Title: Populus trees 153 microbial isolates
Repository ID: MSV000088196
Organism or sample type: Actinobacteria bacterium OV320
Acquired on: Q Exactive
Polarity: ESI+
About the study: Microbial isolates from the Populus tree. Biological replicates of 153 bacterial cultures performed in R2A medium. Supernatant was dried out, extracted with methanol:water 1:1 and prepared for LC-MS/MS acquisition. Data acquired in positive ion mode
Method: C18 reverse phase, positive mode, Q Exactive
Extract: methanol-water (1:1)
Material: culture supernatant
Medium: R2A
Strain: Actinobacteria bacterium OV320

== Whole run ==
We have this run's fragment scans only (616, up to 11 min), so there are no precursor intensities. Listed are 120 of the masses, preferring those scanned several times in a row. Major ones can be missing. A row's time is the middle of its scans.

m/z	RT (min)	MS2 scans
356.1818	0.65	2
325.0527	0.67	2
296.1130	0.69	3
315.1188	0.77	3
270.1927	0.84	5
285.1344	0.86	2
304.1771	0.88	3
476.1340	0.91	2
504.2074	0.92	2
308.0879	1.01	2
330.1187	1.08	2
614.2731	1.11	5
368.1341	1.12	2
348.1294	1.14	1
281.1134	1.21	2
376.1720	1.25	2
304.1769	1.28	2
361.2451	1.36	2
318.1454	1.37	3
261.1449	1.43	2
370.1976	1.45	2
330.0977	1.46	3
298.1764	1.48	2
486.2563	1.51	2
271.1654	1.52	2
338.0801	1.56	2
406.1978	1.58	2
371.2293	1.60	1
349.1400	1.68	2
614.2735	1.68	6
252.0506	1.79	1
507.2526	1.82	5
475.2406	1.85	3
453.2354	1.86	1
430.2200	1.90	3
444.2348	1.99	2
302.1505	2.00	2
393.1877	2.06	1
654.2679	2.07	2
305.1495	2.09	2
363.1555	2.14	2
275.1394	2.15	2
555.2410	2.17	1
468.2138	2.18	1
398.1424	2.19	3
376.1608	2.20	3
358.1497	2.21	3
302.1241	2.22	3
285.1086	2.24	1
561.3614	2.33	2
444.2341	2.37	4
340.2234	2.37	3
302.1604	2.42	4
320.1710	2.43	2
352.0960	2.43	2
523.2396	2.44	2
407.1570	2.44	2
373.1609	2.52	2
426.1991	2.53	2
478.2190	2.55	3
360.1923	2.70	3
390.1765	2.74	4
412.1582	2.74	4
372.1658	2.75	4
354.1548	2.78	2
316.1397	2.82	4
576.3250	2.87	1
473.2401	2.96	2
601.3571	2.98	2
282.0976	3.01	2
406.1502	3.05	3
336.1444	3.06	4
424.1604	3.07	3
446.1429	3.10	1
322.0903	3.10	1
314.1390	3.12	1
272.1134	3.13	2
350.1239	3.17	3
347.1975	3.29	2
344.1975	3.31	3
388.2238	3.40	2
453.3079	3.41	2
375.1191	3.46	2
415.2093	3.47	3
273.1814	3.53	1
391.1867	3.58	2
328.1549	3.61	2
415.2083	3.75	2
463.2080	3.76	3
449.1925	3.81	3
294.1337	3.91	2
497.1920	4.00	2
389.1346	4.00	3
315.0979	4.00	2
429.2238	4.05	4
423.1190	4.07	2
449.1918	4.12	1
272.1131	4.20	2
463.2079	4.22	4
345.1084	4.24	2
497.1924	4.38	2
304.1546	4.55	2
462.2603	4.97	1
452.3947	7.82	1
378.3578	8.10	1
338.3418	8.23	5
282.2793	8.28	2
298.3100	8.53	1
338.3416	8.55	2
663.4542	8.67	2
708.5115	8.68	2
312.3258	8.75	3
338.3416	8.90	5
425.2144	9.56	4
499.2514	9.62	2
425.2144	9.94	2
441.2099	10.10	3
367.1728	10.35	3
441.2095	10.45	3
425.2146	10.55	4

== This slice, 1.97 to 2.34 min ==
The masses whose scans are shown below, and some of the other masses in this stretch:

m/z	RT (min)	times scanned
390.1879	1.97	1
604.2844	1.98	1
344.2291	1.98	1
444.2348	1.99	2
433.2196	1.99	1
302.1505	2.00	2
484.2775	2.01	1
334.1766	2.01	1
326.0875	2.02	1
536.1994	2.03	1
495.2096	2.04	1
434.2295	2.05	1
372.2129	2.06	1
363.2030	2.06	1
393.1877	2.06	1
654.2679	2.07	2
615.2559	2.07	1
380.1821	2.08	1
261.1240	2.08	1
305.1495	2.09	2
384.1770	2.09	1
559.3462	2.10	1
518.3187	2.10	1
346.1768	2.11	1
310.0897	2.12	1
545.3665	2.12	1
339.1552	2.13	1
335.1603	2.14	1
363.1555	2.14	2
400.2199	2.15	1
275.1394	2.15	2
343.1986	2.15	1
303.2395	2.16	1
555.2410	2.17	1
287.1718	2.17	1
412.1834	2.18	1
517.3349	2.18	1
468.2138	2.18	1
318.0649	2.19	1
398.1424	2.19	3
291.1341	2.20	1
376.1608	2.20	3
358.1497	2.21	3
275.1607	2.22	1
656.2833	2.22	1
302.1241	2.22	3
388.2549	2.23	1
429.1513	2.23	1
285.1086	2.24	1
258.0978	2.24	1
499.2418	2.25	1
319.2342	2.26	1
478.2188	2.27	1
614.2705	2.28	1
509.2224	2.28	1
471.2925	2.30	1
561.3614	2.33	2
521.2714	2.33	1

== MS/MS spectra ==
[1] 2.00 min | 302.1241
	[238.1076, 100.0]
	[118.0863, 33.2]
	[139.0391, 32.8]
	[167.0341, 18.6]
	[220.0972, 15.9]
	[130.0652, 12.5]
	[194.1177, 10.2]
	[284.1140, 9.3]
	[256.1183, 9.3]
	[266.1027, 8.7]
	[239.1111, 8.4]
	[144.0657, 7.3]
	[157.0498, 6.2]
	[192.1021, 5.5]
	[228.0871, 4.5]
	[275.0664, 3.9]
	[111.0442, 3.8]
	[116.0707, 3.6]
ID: Ion formula C13H20NO7+; adduct and structure open.
Peaks: m/z 118.0863 C5H12NO2+ | m/z 130.0652 C9H8N+ | m/z 139.0391 C7H7O3+ | m/z 144.0657 C6H10NO3+ | m/z 157.0498 C7H9O4+ | m/z 167.0341 C8H7O4+ | m/z 192.1021 C11H14NO2+ | m/z 194.1177 C11H16NO2+ | m/z 220.0972 C12H14NO3+ | m/z 228.0871 C10H14NO5+ loss of C3H6O2 | m/z 238.1076 C12H16NO4+ loss of CH2O2 + H2O | m/z 256.1183 C12H18NO5+ loss of CH2O2 | m/z 266.1027 C13H16NO5+ loss of 2 H2O | m/z 284.1140 C13H18NO6+ loss of H2O

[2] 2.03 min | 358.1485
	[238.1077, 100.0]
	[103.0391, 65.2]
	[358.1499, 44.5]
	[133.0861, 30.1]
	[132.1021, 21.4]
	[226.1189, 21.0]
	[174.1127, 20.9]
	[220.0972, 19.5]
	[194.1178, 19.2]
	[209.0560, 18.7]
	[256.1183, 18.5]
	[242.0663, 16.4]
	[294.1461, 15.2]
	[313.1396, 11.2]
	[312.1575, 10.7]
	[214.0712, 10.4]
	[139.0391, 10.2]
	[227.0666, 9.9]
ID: Tentative composition C16H24NO8+.
Peaks: m/z 103.0391 C4H7O3+ | m/z 132.1021 C6H14NO2+ | m/z 133.0861 C6H13O3+ | m/z 139.0391 C7H7O3+ | m/z 174.1127 C8H16NO3+ | m/z 194.1178 C11H16NO2+ | m/z 214.0712 C9H12NO5+ | m/z 220.0972 C12H14NO3+ | m/z 226.1189 C12H18O4+• | m/z 238.1077 C12H16NO4+ | m/z 242.0663 C10H12NO6+ | m/z 256.1183 C12H18NO5+ | m/z 358.1499 C16H24NO8+ precursor

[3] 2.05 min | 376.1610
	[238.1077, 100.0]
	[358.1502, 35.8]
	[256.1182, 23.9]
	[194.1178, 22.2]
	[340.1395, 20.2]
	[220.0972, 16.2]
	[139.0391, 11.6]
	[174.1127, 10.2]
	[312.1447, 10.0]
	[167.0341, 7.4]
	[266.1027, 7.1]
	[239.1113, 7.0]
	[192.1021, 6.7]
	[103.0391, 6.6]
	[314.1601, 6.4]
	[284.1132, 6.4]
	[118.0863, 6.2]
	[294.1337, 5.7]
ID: Likely formula C16H25NO9 ([M+H]+, ion C16H26NO9+). Class: Carboxylic acids and derivatives.
Peaks: m/z 103.0391 C4H7O3+ | m/z 118.0863 C5H12NO2+ | m/z 139.0391 C7H7O3+ | m/z 167.0341 C8H7O4+ | m/z 174.1127 C8H16NO3+ | m/z 192.1021 C11H14NO2+ | m/z 194.1178 C11H16NO2+ | m/z 238.1077 C12H16NO4+ | m/z 256.1182 C12H18NO5+ | m/z 266.1027 C13H16NO5+ | m/z 284.1132 C13H18NO6+ loss of C3H8O3 | m/z 294.1337 C15H20NO5+ | m/z 312.1447 C15H22NO6+ loss of CH2O2 + H2O | m/z 314.1601 C15H24NO6+ loss of CH2O3 | m/z 340.1395 C16H22NO7+ loss of 2 H2O | m/z 358.1502 C16H24NO8+ loss of H2O

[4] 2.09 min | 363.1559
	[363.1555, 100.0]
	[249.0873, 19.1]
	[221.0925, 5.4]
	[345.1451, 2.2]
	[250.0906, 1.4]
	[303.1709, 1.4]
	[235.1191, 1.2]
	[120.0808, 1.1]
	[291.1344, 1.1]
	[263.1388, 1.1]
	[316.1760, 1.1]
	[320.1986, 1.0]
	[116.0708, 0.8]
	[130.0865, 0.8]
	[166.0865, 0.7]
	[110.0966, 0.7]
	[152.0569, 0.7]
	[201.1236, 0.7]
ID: Tentative composition C18H23N2O6+.
Peaks: m/z 116.0708 C5H10NO2+ | m/z 120.0808 C8H10N+ | m/z 130.0865 C6H12NO2+ | m/z 221.0925 C11H13N2O3+ | m/z 235.1191 C10H19O6+ | m/z 249.0873 C12H13N2O4+ | m/z 263.1388 C14H19N2O3+ | m/z 291.1344 C15H19N2O4+ loss of C3H4O2 | m/z 345.1451 C18H21N2O5+ loss of H2O | m/z 363.1555 C18H23N2O6+ precursor

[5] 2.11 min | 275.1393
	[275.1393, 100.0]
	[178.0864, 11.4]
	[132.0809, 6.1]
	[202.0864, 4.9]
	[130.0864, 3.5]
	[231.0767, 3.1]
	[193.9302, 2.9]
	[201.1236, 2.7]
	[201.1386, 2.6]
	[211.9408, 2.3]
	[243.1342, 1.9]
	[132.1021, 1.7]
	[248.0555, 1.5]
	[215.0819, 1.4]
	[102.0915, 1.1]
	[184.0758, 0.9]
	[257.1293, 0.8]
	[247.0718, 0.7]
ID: Likely formula C15H18N2O3 ([M+H]+, ion C15H19N2O3+).
Peaks: m/z 102.0915 C5H12NO+ | m/z 130.0864 C6H12NO2+ | m/z 132.0809 C9H10N+ | m/z 132.1021 C6H14NO2+ | m/z 178.0864 C10H12NO2+ loss of C5H7NO | m/z 184.0758 C12H10NO+ loss of C3H9NO2 | m/z 201.1386 C13H17N2+ loss of C2H2O3 | m/z 202.0864 C12H12NO2+ loss of C3H7NO | m/z 215.0819 C12H11N2O2+ loss of C3H8O | m/z 231.0767 C12H11N2O3+ loss of C3H8 | m/z 257.1293 C15H17N2O2+ loss of H2O | m/z 275.1393 C15H19N2O3+ precursor

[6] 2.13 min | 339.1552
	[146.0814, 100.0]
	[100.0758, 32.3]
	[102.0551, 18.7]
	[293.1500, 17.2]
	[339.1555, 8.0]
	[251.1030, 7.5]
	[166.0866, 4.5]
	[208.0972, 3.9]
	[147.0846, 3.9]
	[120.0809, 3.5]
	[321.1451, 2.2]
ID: Likely formula C16H22N2O6 ([M+H]+, ion C16H23N2O6+). Class: Carboxylic acids and derivatives.
Peaks: m/z 100.0758 C5H10NO+ | m/z 102.0551 C4H8NO2+ | m/z 146.0814 C6H12NO3+ | m/z 166.0866 C9H12NO2+ | m/z 251.1030 C12H15N2O4+ loss of C4H8O2 | m/z 293.1500 C15H21N2O4+ loss of CH2O2 | m/z 339.1555 C16H23N2O6+ precursor

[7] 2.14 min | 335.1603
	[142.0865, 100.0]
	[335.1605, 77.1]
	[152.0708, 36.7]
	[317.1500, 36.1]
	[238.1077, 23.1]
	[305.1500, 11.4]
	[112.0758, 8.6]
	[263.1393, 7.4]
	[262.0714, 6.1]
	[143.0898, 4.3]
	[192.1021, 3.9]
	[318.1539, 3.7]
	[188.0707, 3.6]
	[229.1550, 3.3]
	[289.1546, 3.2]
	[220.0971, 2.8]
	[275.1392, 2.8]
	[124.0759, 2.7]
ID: Likely formula C17H22N2O5 ([M+H]+, ion C17H23N2O5+). Class: Carboxylic acids and derivatives.
Peaks: m/z 112.0758 C6H10NO+ | m/z 142.0865 C7H12NO2+ | m/z 152.0708 C8H10NO2+ | m/z 238.1077 C12H16NO4+ loss of C5H7NO | m/z 262.0714 C13H12NO5+ loss of C4H11N | m/z 263.1393 C14H19N2O3+ loss of C3H4O2 | m/z 305.1500 C16H21N2O4+ loss of CH2O | m/z 317.1500 C17H21N2O4+ loss of H2O | m/z 335.1605 C17H23N2O5+ precursor

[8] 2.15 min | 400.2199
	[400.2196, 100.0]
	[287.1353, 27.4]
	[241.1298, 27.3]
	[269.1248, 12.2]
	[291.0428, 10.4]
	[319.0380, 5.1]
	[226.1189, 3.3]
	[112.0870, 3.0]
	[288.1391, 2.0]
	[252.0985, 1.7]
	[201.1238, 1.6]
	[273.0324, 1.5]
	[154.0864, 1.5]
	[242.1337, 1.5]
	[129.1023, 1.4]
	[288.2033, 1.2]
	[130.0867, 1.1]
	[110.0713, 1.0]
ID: Tentative composition C17H30N5O6+. Another ion of the same compound would help confirm this.
Peaks: m/z 112.0870 C5H10N3+ | m/z 129.1023 C6H13N2O+ | m/z 130.0867 C6H12NO2+ | m/z 154.0864 C8H12NO2+ | m/z 201.1238 C9H17N2O3+ | m/z 226.1189 C10H16N3O3+ | m/z 241.1298 C10H17N4O3+ | m/z 252.0985 C11H14N3O4+ | m/z 269.1248 C11H17N4O4+ | m/z 287.1353 C11H19N4O5+ | m/z 288.2033 C12H26N5O3+ | m/z 400.2196 C17H30N5O6+ precursor

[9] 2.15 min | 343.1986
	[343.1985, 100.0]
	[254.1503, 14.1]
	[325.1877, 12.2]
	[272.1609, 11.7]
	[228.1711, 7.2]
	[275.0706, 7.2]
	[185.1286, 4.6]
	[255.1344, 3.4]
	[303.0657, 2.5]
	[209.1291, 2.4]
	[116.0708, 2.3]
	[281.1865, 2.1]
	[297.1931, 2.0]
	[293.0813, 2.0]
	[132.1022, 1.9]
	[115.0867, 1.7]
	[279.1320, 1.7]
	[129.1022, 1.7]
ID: Tentative composition C15H27N4O5+.
Peaks: m/z 115.0867 C5H11N2O+ | m/z 116.0708 C5H10NO2+ | m/z 129.1022 C6H13N2O+ | m/z 132.1022 C6H14NO2+ | m/z 185.1286 C9H17N2O2+ | m/z 209.1291 C11H17N2O2+ | m/z 228.1711 C11H22N3O2+ | m/z 254.1503 C12H20N3O3+ loss of C3H7NO2 | m/z 255.1344 C12H19N2O4+ loss of C3H8N2O | m/z 272.1609 C12H22N3O4+ loss of C3H5NO | m/z 297.1931 C14H25N4O3+ loss of CH2O2 | m/z 325.1877 C15H25N4O4+ loss of H2O | m/z 343.1985 C15H27N4O5+ precursor

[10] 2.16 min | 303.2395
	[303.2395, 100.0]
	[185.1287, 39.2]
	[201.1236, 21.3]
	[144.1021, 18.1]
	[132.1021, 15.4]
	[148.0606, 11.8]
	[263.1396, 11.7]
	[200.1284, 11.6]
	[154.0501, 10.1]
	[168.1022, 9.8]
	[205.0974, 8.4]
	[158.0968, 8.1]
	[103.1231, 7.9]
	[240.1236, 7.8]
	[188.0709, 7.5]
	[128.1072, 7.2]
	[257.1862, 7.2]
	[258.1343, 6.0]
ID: Likely formula C14H30N4O3 ([M+H]+, ion C14H31N4O3+). A better scan would help confirm this.
Peaks: m/z 103.1231 C5H15N2+ | m/z 128.1072 C7H14NO+ | m/z 132.1021 C6H14NO2+ | m/z 144.1021 C7H14NO2+ | m/z 154.0501 C7H8NO3+ | m/z 158.0968 C11H12N+ | m/z 185.1287 C9H17N2O2+ | m/z 200.1284 C10H18NO3+ | m/z 201.1236 C9H17N2O3+ | m/z 257.1862 C13H25N2O3+ loss of CH6N2 | m/z 303.2395 C14H31N4O3+ precursor
Chance of each structure for C14H30N4O3 [M+H]+: NCCCCCNC(=O)CCC(=O)N(O)CCCCCN (in silico), p=0.17 | not listed, p=0.83

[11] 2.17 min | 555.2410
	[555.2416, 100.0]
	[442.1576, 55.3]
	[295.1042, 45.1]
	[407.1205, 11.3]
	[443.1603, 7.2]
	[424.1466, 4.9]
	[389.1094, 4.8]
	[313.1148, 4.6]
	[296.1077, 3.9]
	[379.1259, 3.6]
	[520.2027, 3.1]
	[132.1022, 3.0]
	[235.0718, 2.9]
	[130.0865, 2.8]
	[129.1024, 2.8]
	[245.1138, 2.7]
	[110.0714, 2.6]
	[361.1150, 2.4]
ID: By mass alone: 132.1022 C6H14NO2+, 130.0865 C6H12NO2+. Candidate ion formulas, none certain: C26H34F3N4O6+ 0.10.

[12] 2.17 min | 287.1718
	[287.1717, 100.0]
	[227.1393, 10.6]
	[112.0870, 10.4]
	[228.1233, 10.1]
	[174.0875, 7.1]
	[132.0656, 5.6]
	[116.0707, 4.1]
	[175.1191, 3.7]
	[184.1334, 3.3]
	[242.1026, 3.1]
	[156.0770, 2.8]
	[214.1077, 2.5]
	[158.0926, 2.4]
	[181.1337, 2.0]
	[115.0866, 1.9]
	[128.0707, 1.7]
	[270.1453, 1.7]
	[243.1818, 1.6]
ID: Likely formula C12H22N4O4 ([M+H]+, ion C12H23N4O4+).
Peaks: m/z 112.0870 C5H10N3+ | m/z 115.0866 C5H11N2O+ | m/z 116.0707 C5H10NO2+ | m/z 128.0707 C6H10NO2+ | m/z 132.0656 C5H10NO3+ | m/z 156.0770 C6H10N3O2+ | m/z 158.0926 C6H12N3O2+ | m/z 174.0875 C6H12N3O3+ | m/z 175.1191 C6H15N4O2+ | m/z 181.1337 C10H17N2O+ | m/z 184.1334 C10H18NO2+ | m/z 214.1077 C10H16NO4+ loss of C2H7N3 | m/z 227.1393 C11H19N2O3+ loss of CH4N2O | m/z 228.1233 C11H18NO4+ loss of CH5N3 | m/z 243.1818 C11H23N4O2+ loss of CO2 | m/z 270.1453 C12H20N3O4+ loss of NH3 | m/z 287.1717 C12H23N4O4+ precursor

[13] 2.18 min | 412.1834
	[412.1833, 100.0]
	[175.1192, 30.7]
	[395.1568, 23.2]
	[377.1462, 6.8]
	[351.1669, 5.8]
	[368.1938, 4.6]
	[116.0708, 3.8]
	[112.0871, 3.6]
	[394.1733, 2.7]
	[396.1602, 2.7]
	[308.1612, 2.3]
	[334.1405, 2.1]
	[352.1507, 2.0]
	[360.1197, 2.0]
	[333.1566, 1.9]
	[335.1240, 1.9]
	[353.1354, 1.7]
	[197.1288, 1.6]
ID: Likely formula C17H25N5O7 ([M+H]+, ion C17H26N5O7+).
Peaks: m/z 112.0871 C5H10N3+ | m/z 116.0708 C5H10NO2+ | m/z 175.1192 C6H15N4O2+ | m/z 197.1288 C10H17N2O2+ | m/z 308.1612 C15H22N3O4+ | m/z 333.1566 C16H21N4O4+ loss of CH5NO3 | m/z 334.1405 C16H20N3O5+ loss of CH6N2O2 | m/z 335.1240 C16H19N2O6+ loss of CH7N3O | m/z 351.1669 C16H23N4O5+ loss of CH3NO2 | m/z 352.1507 C16H22N3O6+ loss of CH4N2O | m/z 353.1354 C16H21N2O7+ loss of CH5N3 | m/z 368.1938 C16H26N5O5+ loss of CO2 | m/z 377.1462 C17H21N4O6+ loss of H2O + NH3 | m/z 394.1733 C17H24N5O6+ loss of H2O | m/z 395.1568 C17H23N4O7+ loss of NH3 | m/z 412.1833 C17H26N5O7+ precursor

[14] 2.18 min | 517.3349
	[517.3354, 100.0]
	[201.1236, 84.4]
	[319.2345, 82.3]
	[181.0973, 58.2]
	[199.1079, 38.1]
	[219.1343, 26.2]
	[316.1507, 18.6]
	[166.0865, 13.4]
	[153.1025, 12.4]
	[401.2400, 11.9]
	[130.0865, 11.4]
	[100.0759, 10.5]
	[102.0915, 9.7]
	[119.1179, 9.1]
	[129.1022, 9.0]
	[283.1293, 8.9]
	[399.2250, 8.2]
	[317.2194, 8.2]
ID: Tentatively abloxime / IC202C, NCCCCCN(O)C(=O)CCC(=O)NCCCCCN(O)C(=O)CCC(=O)NCCCCC=NO or a related isomer (C23H44N6O7, [M+H]+).
Peaks: m/z 100.0759 C5H10NO+ | m/z 102.0915 C5H12NO+ | m/z 119.1179 C5H15N2O+ | m/z 129.1022 C6H13N2O+ | m/z 130.0865 C6H12NO2+ | m/z 153.1025 C8H13N2O+ | m/z 166.0865 C9H12NO2+ | m/z 181.0973 C9H13N2O2+ | m/z 199.1079 C9H15N2O3+ | m/z 201.1236 C9H17N2O3+ | m/z 316.1507 C13H22N3O6+ | m/z 317.2194 C14H29N4O4+ | m/z 319.2345 C14H31N4O4+ | m/z 399.2250 C18H31N4O6+ | m/z 401.2400 C18H33N4O6+ | m/z 517.3354 C23H45N6O7+ precursor

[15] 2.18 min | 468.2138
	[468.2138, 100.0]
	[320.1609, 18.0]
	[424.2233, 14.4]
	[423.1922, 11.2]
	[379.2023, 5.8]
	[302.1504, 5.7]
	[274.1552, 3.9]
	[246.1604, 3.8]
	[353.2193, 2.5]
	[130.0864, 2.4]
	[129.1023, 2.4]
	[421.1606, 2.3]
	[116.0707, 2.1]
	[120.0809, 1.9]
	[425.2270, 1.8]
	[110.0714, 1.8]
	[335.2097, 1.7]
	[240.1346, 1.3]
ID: Precursor loses CO2 to 424.2233, CH3NO to 423.1922. By mass alone: 120.0809 C8H10N+, 116.0707 C5H10NO2+. Candidate ion formulas, none certain: C25H30N3O6+ 0.37.

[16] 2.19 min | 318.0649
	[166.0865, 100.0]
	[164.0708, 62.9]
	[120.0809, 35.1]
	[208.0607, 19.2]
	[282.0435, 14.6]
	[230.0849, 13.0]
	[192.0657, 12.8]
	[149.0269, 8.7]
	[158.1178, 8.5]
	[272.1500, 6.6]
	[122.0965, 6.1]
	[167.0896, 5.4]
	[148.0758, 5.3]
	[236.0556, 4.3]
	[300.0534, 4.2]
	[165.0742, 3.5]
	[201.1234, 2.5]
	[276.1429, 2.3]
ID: Precursor loses 2 H2O to 282.0435. Candidate ion formulas, none certain: C12H16NO7S+ 0.88. If right, neutral C12H15NO7S, [M+H]+. Under C12H16NO7S+: fragments: 300.0534 C12H14NO6S+, 282.0435 C12H12NO5S+, 236.0556 C11H10NO5+, 230.0849 C10H16NO3S+, 208.0607 C10H10NO4+, 192.0657 C10H10NO3+, 166.0865 C9H12NO2+, 164.0708 C9H10NO2+, 149.0269 C5H9O3S+, 148.0758 C9H10NO+, 122.0965 C8H12N+, 120.0809 C8H10N+.

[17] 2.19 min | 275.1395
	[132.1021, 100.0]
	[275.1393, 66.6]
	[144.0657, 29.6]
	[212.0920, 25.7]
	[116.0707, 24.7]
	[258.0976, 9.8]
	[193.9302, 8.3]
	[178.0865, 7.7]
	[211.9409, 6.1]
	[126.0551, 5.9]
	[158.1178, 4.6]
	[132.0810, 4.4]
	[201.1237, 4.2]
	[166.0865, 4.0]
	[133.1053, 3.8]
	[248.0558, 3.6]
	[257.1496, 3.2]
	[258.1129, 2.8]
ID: Tentative composition C15H19N2O3+.
Peaks: m/z 116.0707 C5H10NO2+ | m/z 126.0551 C6H8NO2+ | m/z 132.0810 C9H10N+ | m/z 132.1021 C6H14NO2+ | m/z 144.0657 C6H10NO3+ | m/z 166.0865 C9H12NO2+ | m/z 178.0865 C10H12NO2+ loss of C5H7NO | m/z 275.1393 C15H19N2O3+ precursor

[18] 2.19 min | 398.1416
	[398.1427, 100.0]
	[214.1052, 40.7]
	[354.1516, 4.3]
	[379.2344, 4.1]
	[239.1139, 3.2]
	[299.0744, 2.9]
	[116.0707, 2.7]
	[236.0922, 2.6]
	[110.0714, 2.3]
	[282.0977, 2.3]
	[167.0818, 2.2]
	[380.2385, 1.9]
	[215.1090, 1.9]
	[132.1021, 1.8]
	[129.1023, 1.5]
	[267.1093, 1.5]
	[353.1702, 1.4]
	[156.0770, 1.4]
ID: Appears at about the same time as scan 3, and the two masses fit one molecule, C16H25NO9, as [M+H]+ there and [M+Na]+ here. So this ion is probably C16H25NNaO9+.
Peaks: m/z 116.0707 C5H10NO2+ | m/z 132.1021 C6H14NO2+ | m/z 214.1052 C8H17NNaO4+ | m/z 236.0922 C12H14NO4+ | m/z 239.1139 C9H19O7+ | m/z 282.0977 C13H16NO6+ | m/z 299.0744 C11H16NaO8+ loss of C5H9NO | m/z 354.1516 C15H25NNaO7+ loss of CO2 | m/z 398.1427 C16H25NNaO9+ precursor

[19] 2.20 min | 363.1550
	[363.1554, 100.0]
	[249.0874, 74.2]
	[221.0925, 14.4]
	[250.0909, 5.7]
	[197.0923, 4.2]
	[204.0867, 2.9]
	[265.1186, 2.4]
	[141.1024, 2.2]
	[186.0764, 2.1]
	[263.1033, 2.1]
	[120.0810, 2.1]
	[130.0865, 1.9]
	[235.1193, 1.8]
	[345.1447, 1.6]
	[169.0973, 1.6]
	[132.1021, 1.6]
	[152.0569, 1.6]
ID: Tentative composition C18H23N2O6+.
Peaks: m/z 197.0923 C9H13N2O3+ | m/z 221.0925 C11H13N2O3+ | m/z 249.0874 C12H13N2O4+ | m/z 363.1554 C18H23N2O6+ precursor

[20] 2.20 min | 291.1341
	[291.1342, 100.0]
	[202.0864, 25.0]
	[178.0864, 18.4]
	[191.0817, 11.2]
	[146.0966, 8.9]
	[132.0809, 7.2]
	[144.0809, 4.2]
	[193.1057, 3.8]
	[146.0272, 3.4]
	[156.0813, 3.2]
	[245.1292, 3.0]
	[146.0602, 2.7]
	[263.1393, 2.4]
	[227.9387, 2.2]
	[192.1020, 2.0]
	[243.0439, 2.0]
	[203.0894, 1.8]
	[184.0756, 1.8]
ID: Likely formula C15H18N2O4 ([M+H]+, ion C15H19N2O4+).
Peaks: m/z 132.0809 C9H10N+ | m/z 144.0809 C10H10N+ | m/z 146.0602 C9H8NO+ | m/z 146.0966 C10H12N+ | m/z 156.0813 C11H10N+ | m/z 178.0864 C10H12NO2+ | m/z 184.0756 C12H10NO+ | m/z 191.0817 C10H11N2O2+ | m/z 192.1020 C11H14NO2+ loss of C4H5NO2 | m/z 202.0864 C12H12NO2+ loss of C3H7NO2 | m/z 245.1292 C14H17N2O2+ loss of CH2O2 | m/z 263.1393 C14H19N2O3+ loss of CO | m/z 291.1342 C15H19N2O4+ precursor

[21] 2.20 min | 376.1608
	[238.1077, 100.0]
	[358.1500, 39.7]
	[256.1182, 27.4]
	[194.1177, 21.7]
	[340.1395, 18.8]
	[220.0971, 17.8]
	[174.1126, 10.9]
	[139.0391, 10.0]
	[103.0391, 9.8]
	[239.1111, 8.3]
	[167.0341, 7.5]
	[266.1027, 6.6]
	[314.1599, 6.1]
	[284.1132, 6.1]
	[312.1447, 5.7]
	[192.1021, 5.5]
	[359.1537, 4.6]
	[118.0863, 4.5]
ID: Ion formula C16H26NO9+; adduct and structure open. Class: Carboxylic acids and derivatives.
Peaks: m/z 103.0391 C4H7O3+ | m/z 118.0863 C5H12NO2+ | m/z 139.0391 C7H7O3+ | m/z 167.0341 C8H7O4+ | m/z 174.1126 C8H16NO3+ | m/z 192.1021 C11H14NO2+ | m/z 194.1177 C11H16NO2+ | m/z 238.1077 C12H16NO4+ | m/z 256.1182 C12H18NO5+ | m/z 266.1027 C13H16NO5+ | m/z 284.1132 C13H18NO6+ loss of C3H8O3 | m/z 312.1447 C15H22NO6+ loss of CH2O2 + H2O | m/z 314.1599 C15H24NO6+ loss of CH2O3 | m/z 340.1395 C16H22NO7+ loss of 2 H2O | m/z 358.1500 C16H24NO8+ loss of H2O

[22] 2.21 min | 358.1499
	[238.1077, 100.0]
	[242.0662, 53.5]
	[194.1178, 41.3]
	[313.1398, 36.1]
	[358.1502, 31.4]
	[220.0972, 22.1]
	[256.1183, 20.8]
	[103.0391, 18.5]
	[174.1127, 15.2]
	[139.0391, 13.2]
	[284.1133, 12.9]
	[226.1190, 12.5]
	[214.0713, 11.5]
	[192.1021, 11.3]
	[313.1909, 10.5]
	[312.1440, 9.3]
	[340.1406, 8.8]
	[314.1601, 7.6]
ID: Comes out with scan 3, and the two masses fit one molecule, C16H25NO9, as [M+H]+ there and [M+H-H2O]+ here. So this ion is probably C16H24NO8+.
Peaks: m/z 103.0391 C4H7O3+ | m/z 139.0391 C7H7O3+ | m/z 174.1127 C8H16NO3+ | m/z 192.1021 C11H14NO2+ | m/z 194.1178 C11H16NO2+ | m/z 214.0713 C9H12NO5+ | m/z 220.0972 C12H14NO3+ | m/z 226.1190 C12H18O4+• | m/z 238.1077 C12H16NO4+ | m/z 242.0662 C10H12NO6+ | m/z 256.1183 C12H18NO5+ | m/z 284.1133 C13H18NO6+ loss of C3H6O2 | m/z 312.1440 C15H22NO6+ loss of CH2O2 | m/z 314.1601 C15H24NO6+ loss of CO2 | m/z 340.1406 C16H22NO7+ loss of H2O | m/z 358.1502 C16H24NO8+ precursor

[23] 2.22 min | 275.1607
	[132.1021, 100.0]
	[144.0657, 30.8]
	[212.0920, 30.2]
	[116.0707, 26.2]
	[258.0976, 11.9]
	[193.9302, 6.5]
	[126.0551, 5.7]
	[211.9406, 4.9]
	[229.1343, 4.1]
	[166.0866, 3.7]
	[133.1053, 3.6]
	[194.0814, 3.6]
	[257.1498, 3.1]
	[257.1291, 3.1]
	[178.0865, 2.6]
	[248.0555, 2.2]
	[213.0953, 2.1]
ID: Likely formula C12H22N2O5 ([M+H]+, ion C12H23N2O5+).
Peaks: m/z 116.0707 C5H10NO2+ | m/z 126.0551 C6H8NO2+ | m/z 132.1021 C6H14NO2+ | m/z 144.0657 C6H10NO3+ | m/z 212.0920 C10H14NO4+

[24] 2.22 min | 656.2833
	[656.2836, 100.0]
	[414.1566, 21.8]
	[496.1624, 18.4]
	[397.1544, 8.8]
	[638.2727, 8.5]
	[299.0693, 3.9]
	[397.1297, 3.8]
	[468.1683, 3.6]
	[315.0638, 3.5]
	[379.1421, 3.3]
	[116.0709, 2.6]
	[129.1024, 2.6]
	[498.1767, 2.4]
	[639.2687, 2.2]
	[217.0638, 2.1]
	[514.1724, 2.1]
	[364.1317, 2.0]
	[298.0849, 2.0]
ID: Precursor loses H2O to 638.2727. By mass alone: 116.0709 C5H10NO2+.

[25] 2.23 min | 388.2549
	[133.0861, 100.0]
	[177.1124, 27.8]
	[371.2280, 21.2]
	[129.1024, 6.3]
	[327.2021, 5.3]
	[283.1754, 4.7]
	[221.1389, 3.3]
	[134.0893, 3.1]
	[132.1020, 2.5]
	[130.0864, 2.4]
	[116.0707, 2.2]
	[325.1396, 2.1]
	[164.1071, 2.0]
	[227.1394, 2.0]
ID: [M+NH4]+ of C16H34O9, probably Octaethylene glycol, OCCOCCOCCOCCOCCOCCOCCOCCO. Class: Organooxygen compounds.
Peaks: m/z 133.0861 C6H13O3+ | m/z 177.1124 C8H17O4+ | m/z 283.1754 C12H27O7+ | m/z 327.2021 C14H31O8+ loss of C2H7NO | m/z 371.2280 C16H35O9+ loss of NH3
Chance of each structure for C16H34O9 [M+NH4]+: Octaethylene glycol, OCCOCCOCCOCCOCCOCCOCCOCCO, p=0.90 | not listed, p=0.10

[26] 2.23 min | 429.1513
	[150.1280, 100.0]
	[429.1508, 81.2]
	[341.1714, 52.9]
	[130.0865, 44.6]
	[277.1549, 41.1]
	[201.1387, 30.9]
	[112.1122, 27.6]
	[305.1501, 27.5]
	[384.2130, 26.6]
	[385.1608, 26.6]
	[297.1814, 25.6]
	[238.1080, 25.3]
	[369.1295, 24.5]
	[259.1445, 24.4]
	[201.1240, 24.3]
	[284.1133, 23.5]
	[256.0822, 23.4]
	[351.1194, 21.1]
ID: Precursor loses CO2 to 385.1608, C2H4O2 to 369.1295. Candidate ion formulas, none certain: C18H25N2O10+ 0.58. If right, neutral C18H24N2O10, [M+H]+. Under C18H25N2O10+: assigned product ions: 385.1608 C17H25N2O8+, 369.1295 C16H21N2O8+, 351.1194 C16H19N2O7+, 341.1714 C16H25N2O6+, 305.1501 C16H21N2O4+, 297.1814 C15H25N2O4+, 284.1133 C13H18NO6+, 277.1549 C15H21N2O3+, 259.1445 C15H19N2O2+, 256.0822 C11H14NO6+, 238.1080 C12H16NO4+, 201.1387 C13H17N2+, 201.1240 C9H17N2O3+, 150.1280 C10H16N+, 130.0865 C6H12NO2+, 112.1122 C7H14N+.

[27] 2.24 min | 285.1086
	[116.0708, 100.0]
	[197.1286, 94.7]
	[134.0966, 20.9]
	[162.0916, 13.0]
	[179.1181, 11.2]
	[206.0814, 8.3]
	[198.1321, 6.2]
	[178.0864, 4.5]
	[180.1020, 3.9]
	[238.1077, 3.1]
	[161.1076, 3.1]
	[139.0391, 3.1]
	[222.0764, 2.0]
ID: Likely formula C12H16N2O6 ([M+H]+, ion C12H17N2O6+).
Peaks: m/z 116.0708 C5H10NO2+ | m/z 134.0966 C9H12N+ | m/z 162.0916 C10H12NO+ | m/z 178.0864 C10H12NO2+ | m/z 179.1181 C10H15N2O+ | m/z 197.1286 C10H17N2O2+ loss of C2O4 | m/z 206.0814 C11H12NO3+ loss of CH5NO3

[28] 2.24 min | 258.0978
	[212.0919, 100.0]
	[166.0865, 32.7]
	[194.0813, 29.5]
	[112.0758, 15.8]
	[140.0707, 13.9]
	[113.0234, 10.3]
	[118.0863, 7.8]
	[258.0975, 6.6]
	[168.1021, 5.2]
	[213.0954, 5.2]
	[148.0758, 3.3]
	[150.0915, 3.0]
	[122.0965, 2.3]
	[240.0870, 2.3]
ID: Likely formula C11H15NO6 ([M+H]+, ion C11H16NO6+). Class: Carboxylic acids and derivatives.
Peaks: m/z 112.0758 C6H10NO+ | m/z 113.0234 C5H5O3+ | m/z 118.0863 C5H12NO2+ | m/z 140.0707 C7H10NO2+ | m/z 166.0865 C9H12NO2+ loss of C2H4O4 | m/z 168.1021 C9H14NO2+ loss of C2H2O4 | m/z 194.0813 C10H12NO3+ loss of CH2O2 + H2O | m/z 212.0919 C10H14NO4+ loss of CH2O2 | m/z 258.0975 C11H16NO6+ precursor

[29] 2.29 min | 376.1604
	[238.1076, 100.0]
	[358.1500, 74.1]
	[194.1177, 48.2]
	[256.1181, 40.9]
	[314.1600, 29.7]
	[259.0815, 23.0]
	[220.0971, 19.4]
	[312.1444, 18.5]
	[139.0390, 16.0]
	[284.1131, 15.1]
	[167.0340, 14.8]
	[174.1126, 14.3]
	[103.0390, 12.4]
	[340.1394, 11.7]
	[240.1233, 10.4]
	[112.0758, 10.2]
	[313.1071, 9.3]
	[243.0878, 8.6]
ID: Ion formula C16H26NO9+; adduct and structure open.
Peaks: m/z 103.0390 C4H7O3+ | m/z 112.0758 C6H10NO+ | m/z 139.0390 C7H7O3+ | m/z 167.0340 C8H7O4+ | m/z 174.1126 C8H16NO3+ | m/z 194.1177 C11H16NO2+ | m/z 238.1076 C12H16NO4+ | m/z 240.1233 C12H18NO4+ | m/z 243.0878 C11H15O6+ | m/z 256.1181 C12H18NO5+ | m/z 259.0815 C11H15O7+ | m/z 284.1131 C13H18NO6+ loss of C3H8O3 | m/z 312.1444 C15H22NO6+ loss of CH2O2 + H2O | m/z 314.1600 C15H24NO6+ loss of CH2O3 | m/z 340.1394 C16H22NO7+ loss of 2 H2O | m/z 358.1500 C16H24NO8+ loss of H2O

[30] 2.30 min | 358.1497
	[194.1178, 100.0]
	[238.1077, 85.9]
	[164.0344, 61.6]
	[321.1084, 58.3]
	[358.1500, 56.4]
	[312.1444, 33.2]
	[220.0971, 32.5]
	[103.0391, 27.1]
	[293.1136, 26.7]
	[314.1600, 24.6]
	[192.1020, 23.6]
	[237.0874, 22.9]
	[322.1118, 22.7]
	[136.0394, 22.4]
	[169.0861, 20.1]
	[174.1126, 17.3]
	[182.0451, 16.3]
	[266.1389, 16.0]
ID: This mass peaks at the same time as that of scan 3, and together they fit one molecule, C16H25NO9, as [M+H]+ there and [M+H-H2O]+ here. That would make the ion C16H24NO8+.
Peaks: m/z 103.0391 C4H7O3+ | m/z 136.0394 C7H6NO2+ | m/z 164.0344 C8H6NO3+ | m/z 169.0861 C9H13O3+ | m/z 174.1126 C8H16NO3+ | m/z 182.0451 C8H8NO4+ | m/z 192.1020 C11H14NO2+ | m/z 194.1178 C11H16NO2+ | m/z 220.0971 C12H14NO3+ | m/z 238.1077 C12H16NO4+ | m/z 266.1389 C14H20NO4+ loss of C2H4O4 | m/z 312.1444 C15H22NO6+ loss of CH2O2 | m/z 314.1600 C15H24NO6+ loss of CO2 | m/z 358.1500 C16H24NO8+ precursor

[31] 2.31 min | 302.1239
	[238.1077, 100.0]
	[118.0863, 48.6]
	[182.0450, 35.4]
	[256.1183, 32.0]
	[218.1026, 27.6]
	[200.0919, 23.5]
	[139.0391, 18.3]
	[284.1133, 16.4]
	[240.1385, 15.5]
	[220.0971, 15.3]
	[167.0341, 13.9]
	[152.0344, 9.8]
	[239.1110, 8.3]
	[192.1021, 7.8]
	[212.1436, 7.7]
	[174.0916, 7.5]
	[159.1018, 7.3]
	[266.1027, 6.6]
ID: Likely formula C13H19NO7 ([M+H]+, ion C13H20NO7+). Class: Carboxylic acids and derivatives.
Peaks: m/z 118.0863 C5H12NO2+ | m/z 139.0391 C7H7O3+ | m/z 152.0344 C7H6NO3+ | m/z 159.1018 C8H15O3+ | m/z 167.0341 C8H7O4+ | m/z 174.0916 C11H12NO+ | m/z 182.0450 C8H8NO4+ | m/z 192.1021 C11H14NO2+ | m/z 200.0919 C9H14NO4+ | m/z 218.1026 C9H16NO5+ loss of C4H4O2 | m/z 220.0971 C12H14NO3+ | m/z 238.1077 C12H16NO4+ loss of CH2O2 + H2O | m/z 256.1183 C12H18NO5+ loss of CH2O2 | m/z 266.1027 C13H16NO5+ loss of 2 H2O | m/z 284.1133 C13H18NO6+ loss of H2O

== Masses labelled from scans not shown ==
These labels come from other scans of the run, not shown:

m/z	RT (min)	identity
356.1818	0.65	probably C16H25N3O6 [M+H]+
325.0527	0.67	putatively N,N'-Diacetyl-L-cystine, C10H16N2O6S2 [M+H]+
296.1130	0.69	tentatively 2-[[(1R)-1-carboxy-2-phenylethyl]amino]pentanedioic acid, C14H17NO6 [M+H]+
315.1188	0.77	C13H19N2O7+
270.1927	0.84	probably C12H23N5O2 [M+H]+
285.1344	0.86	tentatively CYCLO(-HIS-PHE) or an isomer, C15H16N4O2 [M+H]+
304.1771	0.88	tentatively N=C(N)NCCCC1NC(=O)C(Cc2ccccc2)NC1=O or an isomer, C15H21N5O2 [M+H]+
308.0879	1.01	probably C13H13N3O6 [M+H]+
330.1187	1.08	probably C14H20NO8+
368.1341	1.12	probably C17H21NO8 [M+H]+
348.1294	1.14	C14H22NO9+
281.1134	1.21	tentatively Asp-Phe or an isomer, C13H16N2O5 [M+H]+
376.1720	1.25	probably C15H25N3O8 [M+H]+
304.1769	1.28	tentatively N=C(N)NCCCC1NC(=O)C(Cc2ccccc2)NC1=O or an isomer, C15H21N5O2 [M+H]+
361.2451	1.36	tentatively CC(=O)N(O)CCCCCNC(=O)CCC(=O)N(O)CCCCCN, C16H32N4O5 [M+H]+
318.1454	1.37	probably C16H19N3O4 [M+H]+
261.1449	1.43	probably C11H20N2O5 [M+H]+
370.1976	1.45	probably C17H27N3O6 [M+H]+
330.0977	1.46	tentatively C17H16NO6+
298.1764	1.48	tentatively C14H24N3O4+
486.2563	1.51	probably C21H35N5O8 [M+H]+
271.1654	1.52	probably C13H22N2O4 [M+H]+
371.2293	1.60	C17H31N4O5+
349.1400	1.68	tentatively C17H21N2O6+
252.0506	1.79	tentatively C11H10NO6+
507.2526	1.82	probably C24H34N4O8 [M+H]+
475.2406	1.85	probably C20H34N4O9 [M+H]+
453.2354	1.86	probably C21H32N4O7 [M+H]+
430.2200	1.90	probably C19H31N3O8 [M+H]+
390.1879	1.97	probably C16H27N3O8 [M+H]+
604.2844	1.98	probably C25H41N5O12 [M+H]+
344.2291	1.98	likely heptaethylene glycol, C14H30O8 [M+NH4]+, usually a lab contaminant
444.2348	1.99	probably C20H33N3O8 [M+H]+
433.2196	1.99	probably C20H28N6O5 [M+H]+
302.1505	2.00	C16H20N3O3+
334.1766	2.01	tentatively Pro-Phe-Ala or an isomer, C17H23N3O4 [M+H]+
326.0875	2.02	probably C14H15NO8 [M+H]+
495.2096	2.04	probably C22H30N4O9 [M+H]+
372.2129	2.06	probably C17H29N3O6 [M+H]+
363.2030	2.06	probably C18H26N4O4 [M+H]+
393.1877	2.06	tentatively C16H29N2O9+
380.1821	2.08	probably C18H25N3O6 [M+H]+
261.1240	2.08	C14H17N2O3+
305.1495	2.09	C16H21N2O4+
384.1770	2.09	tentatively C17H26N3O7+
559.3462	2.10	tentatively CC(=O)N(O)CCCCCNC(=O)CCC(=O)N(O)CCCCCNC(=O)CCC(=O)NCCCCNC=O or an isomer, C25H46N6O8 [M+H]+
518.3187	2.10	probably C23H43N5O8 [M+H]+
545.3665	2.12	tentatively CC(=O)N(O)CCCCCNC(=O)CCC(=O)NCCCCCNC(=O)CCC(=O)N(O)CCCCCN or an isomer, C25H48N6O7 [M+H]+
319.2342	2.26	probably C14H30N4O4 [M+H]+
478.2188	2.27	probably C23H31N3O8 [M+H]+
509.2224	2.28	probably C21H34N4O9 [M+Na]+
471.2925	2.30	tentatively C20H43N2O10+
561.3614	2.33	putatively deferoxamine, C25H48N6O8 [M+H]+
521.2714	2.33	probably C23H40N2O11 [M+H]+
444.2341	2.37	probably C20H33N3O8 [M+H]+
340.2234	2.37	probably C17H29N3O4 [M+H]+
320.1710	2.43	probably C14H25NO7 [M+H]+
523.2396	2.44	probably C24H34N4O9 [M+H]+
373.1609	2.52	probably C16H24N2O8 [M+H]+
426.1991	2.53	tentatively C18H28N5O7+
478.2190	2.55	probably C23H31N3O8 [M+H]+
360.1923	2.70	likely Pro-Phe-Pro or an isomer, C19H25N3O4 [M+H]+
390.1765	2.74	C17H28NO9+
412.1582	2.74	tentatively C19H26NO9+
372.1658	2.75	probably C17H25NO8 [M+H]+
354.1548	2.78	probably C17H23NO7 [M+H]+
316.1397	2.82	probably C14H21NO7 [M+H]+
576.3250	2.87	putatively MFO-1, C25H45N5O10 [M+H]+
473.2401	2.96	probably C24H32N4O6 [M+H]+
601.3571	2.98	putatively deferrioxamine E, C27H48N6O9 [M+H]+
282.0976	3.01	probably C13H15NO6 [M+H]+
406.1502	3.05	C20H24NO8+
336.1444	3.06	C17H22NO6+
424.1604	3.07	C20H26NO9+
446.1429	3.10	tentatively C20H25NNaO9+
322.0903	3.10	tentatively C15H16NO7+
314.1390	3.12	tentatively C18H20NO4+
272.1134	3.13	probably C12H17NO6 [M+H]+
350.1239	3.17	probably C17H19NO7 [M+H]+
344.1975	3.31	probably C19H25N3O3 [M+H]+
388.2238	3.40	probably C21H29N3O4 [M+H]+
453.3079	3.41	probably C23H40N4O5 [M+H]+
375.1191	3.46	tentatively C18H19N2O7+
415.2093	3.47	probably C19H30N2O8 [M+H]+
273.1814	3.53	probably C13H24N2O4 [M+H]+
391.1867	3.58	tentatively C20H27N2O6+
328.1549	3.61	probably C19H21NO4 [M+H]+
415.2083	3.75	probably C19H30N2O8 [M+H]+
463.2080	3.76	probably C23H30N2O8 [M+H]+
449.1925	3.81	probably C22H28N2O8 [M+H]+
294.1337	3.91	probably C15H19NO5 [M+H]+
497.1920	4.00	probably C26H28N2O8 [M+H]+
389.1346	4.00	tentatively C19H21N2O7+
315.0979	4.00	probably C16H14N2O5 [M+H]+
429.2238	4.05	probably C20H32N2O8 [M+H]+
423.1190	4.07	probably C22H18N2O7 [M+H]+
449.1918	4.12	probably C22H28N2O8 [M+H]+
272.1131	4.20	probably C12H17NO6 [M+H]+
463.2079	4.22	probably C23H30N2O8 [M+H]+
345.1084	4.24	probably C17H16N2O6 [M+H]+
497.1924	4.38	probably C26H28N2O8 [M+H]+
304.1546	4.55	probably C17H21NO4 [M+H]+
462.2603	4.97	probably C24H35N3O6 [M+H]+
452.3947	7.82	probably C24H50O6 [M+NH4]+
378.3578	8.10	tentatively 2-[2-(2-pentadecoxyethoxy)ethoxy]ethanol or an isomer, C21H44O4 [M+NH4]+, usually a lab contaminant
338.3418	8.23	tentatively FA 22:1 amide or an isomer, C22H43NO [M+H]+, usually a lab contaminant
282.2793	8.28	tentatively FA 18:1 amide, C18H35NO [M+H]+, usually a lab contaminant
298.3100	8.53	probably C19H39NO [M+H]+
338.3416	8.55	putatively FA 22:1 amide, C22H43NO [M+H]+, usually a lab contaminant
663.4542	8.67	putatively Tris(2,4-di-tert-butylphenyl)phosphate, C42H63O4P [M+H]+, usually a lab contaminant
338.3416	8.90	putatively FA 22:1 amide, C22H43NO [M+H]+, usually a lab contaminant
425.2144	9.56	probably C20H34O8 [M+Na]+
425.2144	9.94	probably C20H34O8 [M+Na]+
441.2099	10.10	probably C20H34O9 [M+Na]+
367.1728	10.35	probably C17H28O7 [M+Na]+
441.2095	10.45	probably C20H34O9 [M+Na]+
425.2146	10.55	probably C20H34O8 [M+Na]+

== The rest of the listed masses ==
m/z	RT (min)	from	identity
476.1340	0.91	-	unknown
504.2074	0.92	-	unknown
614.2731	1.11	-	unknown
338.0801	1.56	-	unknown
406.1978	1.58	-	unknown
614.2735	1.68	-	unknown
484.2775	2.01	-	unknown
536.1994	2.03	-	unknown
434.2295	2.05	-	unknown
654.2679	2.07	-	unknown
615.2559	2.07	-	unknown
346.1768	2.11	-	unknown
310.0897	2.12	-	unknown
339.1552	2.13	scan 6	probably C16H22N2O6 [M+H]+
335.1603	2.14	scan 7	probably C17H22N2O5 [M+H]+
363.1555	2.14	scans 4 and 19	tentatively C18H23N2O6+
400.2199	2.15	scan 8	tentatively C17H30N5O6+
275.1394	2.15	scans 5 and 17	probably C15H18N2O3 [M+H]+
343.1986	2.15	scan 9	tentatively C15H27N4O5+
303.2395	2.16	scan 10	probably C14H30N4O3 [M+H]+
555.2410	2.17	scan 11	unknown
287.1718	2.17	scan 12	probably C12H22N4O4 [M+H]+
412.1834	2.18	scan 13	probably C17H25N5O7 [M+H]+
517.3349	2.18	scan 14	tentatively abloxime / IC202C or an isomer, C23H44N6O7 [M+H]+
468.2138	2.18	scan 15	unknown
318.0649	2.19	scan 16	unknown
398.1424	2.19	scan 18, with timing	probably [M+Na]+ of the molecule that gives 376.1608 (C16H25NO9)
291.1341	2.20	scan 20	probably C15H18N2O4 [M+H]+
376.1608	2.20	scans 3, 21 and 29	probably C16H25NO9 [M+H]+
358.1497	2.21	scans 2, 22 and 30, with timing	probably [M+H-H2O]+ of the molecule that gives 376.1608 (C16H25NO9)
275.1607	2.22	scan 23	probably C12H22N2O5 [M+H]+
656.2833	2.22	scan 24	unknown
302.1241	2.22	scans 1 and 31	probably C13H19NO7 [M+H]+
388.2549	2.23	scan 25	likely Octaethylene glycol, C16H34O9 [M+NH4]+, usually a lab contaminant
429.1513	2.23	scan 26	unknown
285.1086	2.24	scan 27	probably C12H16N2O6 [M+H]+
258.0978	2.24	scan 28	probably C11H15NO6 [M+H]+
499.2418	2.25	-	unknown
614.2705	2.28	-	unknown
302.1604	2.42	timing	probably [M+H-H2O]+ of the molecule that gives 320.1710 (C14H25NO7)
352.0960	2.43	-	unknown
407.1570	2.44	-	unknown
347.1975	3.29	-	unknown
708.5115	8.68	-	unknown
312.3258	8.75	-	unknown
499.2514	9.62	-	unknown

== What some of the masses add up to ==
- At 2.20 min, 3 masses probably come from one molecule, C16H25NO9: 376.1608 [M+H]+, 398.1424 [M+Na]+ and 358.1497 [M+H-H2O]+.
- At 2.43 min, 2 masses probably come from one molecule, C14H25NO7: 320.1710 [M+H]+ and 302.1604 [M+H-H2O]+.